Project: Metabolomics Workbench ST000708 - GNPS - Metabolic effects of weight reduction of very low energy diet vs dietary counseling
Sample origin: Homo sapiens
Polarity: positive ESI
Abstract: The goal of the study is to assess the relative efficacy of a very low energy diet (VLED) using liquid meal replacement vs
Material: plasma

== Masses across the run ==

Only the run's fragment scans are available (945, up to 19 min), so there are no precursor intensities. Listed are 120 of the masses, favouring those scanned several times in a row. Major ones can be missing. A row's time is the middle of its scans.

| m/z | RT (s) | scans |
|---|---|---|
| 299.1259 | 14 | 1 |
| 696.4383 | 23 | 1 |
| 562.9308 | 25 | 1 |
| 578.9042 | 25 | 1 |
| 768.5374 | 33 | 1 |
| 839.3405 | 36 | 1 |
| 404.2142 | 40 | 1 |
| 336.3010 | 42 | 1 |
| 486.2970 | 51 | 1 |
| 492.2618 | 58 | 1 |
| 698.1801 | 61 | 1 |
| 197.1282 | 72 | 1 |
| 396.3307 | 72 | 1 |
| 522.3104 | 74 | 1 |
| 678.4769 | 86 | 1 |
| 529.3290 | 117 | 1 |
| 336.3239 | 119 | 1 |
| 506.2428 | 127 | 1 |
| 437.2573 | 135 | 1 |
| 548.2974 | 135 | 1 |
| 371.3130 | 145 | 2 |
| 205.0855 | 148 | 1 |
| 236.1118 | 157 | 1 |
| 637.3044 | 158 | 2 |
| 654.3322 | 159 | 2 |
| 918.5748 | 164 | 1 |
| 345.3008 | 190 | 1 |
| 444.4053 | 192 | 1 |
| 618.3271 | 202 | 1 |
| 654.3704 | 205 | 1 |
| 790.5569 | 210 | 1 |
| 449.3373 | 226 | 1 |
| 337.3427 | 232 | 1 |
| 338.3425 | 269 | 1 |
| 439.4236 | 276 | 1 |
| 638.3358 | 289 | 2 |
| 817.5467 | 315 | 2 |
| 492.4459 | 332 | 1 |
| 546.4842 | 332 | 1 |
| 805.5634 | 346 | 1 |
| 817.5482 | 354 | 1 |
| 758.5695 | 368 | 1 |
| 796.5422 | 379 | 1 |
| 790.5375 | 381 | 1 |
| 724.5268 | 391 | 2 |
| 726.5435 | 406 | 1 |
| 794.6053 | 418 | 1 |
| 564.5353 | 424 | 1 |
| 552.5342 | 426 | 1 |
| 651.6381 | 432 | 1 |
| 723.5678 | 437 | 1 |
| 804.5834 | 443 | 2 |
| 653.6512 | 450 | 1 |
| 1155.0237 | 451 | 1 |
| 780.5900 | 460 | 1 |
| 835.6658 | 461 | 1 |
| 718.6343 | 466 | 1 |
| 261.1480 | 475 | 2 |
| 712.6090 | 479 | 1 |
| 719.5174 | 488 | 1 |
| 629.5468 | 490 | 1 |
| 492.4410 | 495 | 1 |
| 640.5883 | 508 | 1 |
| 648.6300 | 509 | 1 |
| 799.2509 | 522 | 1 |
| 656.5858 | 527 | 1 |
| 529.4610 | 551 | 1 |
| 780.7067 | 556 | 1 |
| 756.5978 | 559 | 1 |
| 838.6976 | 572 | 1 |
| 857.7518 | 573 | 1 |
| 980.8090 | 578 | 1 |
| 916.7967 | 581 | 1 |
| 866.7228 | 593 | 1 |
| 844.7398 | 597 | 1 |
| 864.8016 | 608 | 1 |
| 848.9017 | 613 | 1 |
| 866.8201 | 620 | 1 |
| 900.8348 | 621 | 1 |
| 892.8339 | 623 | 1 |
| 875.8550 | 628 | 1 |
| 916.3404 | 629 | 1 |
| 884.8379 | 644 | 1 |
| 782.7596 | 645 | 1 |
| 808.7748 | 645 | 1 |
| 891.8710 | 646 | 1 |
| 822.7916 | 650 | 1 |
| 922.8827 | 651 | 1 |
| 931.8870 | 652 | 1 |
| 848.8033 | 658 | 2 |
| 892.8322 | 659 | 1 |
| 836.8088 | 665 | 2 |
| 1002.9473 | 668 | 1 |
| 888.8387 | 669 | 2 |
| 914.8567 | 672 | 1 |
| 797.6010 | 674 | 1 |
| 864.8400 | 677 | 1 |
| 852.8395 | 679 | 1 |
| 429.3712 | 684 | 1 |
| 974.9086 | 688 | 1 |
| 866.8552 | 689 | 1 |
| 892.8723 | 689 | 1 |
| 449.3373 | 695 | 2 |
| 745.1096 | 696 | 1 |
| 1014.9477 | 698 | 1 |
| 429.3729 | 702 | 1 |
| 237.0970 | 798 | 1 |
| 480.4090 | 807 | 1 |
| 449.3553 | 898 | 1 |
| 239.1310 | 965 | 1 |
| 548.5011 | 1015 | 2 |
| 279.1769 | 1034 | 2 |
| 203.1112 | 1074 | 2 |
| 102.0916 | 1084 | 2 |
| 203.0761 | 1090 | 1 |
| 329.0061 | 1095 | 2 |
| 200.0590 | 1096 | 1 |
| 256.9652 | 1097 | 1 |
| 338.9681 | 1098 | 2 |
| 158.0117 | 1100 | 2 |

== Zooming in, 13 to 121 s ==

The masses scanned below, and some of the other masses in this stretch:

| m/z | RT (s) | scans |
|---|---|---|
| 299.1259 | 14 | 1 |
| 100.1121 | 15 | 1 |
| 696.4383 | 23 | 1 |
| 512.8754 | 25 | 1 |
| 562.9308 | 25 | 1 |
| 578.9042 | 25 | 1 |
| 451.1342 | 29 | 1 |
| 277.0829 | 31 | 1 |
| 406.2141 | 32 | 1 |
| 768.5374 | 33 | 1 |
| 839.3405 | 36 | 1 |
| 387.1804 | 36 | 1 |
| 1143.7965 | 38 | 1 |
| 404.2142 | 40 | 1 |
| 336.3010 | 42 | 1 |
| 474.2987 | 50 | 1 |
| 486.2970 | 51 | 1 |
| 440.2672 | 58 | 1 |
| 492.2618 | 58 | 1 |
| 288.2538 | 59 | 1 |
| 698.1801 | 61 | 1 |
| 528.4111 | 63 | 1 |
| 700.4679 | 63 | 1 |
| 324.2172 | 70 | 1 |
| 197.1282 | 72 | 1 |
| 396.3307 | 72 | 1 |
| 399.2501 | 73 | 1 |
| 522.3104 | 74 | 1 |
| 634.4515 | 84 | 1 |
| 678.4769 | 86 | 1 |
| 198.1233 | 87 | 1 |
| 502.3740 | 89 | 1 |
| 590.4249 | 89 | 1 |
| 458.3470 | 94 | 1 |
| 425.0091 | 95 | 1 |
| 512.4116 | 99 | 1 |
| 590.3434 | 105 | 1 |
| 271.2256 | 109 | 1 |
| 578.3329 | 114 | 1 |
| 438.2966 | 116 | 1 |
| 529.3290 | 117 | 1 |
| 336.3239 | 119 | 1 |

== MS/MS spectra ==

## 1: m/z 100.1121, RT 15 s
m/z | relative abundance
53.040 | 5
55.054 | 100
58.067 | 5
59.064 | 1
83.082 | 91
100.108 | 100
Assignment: Mass differences fit C2H7N to 55.054. Small ions: 55.054 C4H7+.

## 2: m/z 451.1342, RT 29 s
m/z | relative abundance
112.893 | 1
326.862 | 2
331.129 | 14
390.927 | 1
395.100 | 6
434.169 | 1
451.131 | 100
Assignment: Not annotated.

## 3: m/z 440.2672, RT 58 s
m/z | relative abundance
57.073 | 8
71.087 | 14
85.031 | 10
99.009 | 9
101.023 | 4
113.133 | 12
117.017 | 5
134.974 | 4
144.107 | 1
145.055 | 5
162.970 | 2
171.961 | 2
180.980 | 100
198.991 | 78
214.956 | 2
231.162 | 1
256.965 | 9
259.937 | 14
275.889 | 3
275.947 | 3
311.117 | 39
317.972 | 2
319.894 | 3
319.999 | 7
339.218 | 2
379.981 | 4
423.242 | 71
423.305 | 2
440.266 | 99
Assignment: C20H42NO7S+; most likely C20H38O7S as [M+NH4]+. No structure assigned. Estimated probability 0.94. Class: Fatty Acyls.
Annotated peaks:
440.266: C20H42NO7S+ (precursor)
423.242: C20H39O7S+ (loss of NH3)
311.117: C12H23O7S+ (loss of C8H19N)
198.991: C4H7O7S+
180.980: C4H5O6S+
113.133: C8H17+
101.023: C4H5O3+

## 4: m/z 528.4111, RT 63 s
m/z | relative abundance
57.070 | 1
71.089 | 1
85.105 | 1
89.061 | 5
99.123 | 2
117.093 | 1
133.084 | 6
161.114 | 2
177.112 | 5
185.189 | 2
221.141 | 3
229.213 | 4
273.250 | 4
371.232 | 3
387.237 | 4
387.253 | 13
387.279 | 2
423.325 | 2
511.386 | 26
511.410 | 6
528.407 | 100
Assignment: [M+NH4]+ of C26H54O9; a weak lead is CCCCCCCCCCOCCOCCOCCOCCOCCOCCOCCOCCO or something close to it.

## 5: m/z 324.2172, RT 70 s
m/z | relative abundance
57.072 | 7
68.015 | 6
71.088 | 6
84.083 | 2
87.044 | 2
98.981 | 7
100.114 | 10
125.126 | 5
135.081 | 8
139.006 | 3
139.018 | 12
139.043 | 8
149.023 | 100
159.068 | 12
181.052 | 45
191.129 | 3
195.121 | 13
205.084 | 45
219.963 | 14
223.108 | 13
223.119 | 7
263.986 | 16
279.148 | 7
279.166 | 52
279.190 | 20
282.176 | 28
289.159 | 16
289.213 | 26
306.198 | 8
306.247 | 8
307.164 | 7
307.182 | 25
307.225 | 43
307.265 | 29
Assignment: Tentative composition C18H30NO4+.

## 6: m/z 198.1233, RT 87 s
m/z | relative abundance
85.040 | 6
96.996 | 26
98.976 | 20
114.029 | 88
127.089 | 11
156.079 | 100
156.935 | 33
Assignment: Tentative composition C9H16N3O2+. This scan alone may not settle the call.

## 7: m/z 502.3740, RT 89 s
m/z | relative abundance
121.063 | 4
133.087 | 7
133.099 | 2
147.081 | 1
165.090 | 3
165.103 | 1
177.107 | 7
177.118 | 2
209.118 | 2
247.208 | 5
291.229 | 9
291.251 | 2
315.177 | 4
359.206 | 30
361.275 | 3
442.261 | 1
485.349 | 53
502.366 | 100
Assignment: No annotation.

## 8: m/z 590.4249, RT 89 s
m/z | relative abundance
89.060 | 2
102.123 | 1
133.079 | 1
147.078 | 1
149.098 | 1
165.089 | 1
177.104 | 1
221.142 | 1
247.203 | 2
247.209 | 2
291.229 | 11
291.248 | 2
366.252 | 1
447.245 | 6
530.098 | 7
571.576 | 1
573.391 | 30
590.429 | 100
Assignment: Tentative composition C31H60NO9+. This scan alone may not settle the call.

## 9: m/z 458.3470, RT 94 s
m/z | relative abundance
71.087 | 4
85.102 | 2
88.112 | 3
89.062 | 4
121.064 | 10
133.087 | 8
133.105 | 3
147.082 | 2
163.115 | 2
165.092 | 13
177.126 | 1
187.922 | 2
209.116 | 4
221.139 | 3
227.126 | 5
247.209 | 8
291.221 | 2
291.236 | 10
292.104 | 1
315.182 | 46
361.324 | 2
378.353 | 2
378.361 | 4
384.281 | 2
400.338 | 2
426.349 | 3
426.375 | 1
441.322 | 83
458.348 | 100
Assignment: Tentative formulas, best first: C25H48NO6+ 0.75. If right, neutral C25H44O6, [M+NH4]+. Under C25H48NO6+: fragment formulas: 441.322 C25H45O6+, 315.182 C16H27O6+, 209.116 C12H17O3+, 121.064 C8H9O+.

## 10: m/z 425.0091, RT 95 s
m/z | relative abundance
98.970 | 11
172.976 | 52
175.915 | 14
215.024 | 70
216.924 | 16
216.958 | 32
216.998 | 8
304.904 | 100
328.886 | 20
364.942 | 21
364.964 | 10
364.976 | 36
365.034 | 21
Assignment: Likely inorganic or metal-containing ion. Estimated probability 0.65.

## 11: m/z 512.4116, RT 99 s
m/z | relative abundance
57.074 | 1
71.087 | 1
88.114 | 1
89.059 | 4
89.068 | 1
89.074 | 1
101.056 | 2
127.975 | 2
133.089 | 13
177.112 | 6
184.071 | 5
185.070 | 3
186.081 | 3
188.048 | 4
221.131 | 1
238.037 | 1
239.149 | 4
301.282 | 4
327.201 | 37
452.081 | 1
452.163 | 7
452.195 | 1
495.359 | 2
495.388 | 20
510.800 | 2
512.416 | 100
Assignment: Composition C26H58NO8+; not identified further. Estimated probability 0.99. Class: Organooxygen compounds.
Annotated peaks:
512.416: C26H58NO8+ (precursor)
495.388: C26H55O8+ (loss of NH3)
327.201: C14H31O8+ (loss of C12H27N)
239.149: C10H23O6+
177.112: C8H17O4+
89.059: C4H9O2+

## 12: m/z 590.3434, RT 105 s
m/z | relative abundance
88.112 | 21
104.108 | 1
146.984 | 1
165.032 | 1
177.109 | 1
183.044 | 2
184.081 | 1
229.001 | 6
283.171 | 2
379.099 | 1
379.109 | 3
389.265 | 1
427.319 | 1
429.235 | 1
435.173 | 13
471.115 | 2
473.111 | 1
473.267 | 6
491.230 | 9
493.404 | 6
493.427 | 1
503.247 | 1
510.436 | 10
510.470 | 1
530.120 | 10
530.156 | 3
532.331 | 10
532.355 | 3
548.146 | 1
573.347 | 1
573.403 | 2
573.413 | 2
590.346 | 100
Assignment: Tentative composition C27H54NNaO9P+. This ion alone may not settle the call.

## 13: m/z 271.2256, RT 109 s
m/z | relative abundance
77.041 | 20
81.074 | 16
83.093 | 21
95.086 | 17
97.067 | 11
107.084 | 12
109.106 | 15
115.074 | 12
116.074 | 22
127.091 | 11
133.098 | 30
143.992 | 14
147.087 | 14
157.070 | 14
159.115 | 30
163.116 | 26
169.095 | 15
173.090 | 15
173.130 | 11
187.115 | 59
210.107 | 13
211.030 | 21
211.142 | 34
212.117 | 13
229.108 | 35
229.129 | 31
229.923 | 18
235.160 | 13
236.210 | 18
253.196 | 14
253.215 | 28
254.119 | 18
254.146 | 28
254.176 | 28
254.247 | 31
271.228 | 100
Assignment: Mass differences fit H2O to 253.215.

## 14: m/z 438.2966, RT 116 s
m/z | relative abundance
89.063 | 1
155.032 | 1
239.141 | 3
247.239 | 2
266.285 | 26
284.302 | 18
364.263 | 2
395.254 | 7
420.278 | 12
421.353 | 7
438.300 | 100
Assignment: A weak lead: LPE O-16:1, C21H44NO6P, [M+H]+.

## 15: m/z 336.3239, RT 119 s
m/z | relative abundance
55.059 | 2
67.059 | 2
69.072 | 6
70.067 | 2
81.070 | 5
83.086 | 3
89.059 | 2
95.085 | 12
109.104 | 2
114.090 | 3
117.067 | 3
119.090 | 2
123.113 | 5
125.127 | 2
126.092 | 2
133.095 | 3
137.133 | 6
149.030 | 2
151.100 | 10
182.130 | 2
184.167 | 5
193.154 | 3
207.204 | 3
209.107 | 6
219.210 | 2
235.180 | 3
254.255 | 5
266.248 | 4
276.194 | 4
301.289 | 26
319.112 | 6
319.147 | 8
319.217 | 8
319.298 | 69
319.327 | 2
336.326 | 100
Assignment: Tentative composition C22H42NO+. This scan alone may not settle the call. Estimated probability 0.72.
Annotated peaks:
336.326: C22H42NO+ (precursor)
319.298: C22H39O+ (loss of NH3)
301.289: C22H37+ (loss of H2O + NH3)
266.248: C17H32NO+ (loss of C5H10)
137.133: C10H17+ (loss of C12H25NO)
95.085: C7H11+
83.086: C6H11+
81.070: C6H9+

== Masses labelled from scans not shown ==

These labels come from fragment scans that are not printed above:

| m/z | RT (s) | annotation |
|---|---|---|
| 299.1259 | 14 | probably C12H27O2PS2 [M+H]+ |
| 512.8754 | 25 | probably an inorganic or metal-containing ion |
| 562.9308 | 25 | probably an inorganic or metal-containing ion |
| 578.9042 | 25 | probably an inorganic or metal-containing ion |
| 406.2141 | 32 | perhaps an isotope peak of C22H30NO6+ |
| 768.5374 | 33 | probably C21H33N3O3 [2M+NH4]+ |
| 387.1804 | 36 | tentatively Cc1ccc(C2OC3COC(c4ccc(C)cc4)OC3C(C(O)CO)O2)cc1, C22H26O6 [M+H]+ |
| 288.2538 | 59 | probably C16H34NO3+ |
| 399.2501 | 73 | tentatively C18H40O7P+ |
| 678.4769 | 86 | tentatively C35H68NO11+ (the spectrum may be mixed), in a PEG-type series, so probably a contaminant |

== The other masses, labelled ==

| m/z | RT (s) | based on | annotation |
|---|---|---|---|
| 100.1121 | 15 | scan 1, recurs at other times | not assigned (perhaps background, or a peak's tail) |
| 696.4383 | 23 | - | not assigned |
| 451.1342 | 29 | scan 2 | not assigned |
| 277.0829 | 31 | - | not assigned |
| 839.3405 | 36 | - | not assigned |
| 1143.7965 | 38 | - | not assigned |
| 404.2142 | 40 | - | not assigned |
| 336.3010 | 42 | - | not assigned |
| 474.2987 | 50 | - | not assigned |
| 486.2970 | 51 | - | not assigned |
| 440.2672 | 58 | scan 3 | probably C20H38O7S [M+NH4]+ |
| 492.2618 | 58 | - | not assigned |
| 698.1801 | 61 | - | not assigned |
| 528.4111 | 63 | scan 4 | tentatively CCCCCCCCCCOCCOCCOCCOCCOCCOCCOCCOCCO or an isomer, C26H54O9 [M+NH4]+, usually a lab contaminant |
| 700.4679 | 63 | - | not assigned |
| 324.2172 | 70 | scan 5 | tentatively C18H30NO4+ |
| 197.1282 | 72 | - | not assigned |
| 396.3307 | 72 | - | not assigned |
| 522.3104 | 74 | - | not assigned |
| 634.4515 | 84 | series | likely a PEG-type polymer or detergent, in a series 44.026 Da apart in neutral mass |
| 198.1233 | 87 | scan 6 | tentatively C9H16N3O2+ |
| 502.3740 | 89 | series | likely a PEG-type polymer or detergent, in a series 44.026 Da apart in neutral mass |
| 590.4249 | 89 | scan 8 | tentatively C31H60NO9+, in a PEG-type series, so probably a contaminant |
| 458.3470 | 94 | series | likely a PEG-type polymer or detergent, in a series 44.026 Da apart in neutral mass |
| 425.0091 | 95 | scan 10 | probably an inorganic or metal-containing ion |
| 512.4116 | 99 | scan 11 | C26H58NO8+ |
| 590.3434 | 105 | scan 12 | tentatively C27H54NNaO9P+ |
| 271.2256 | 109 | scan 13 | not assigned |
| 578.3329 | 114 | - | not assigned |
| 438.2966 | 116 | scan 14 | tentatively LPE O-16:1, C21H44NO6P [M+H]+ |
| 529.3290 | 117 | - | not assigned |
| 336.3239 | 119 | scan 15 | tentatively C22H42NO+ |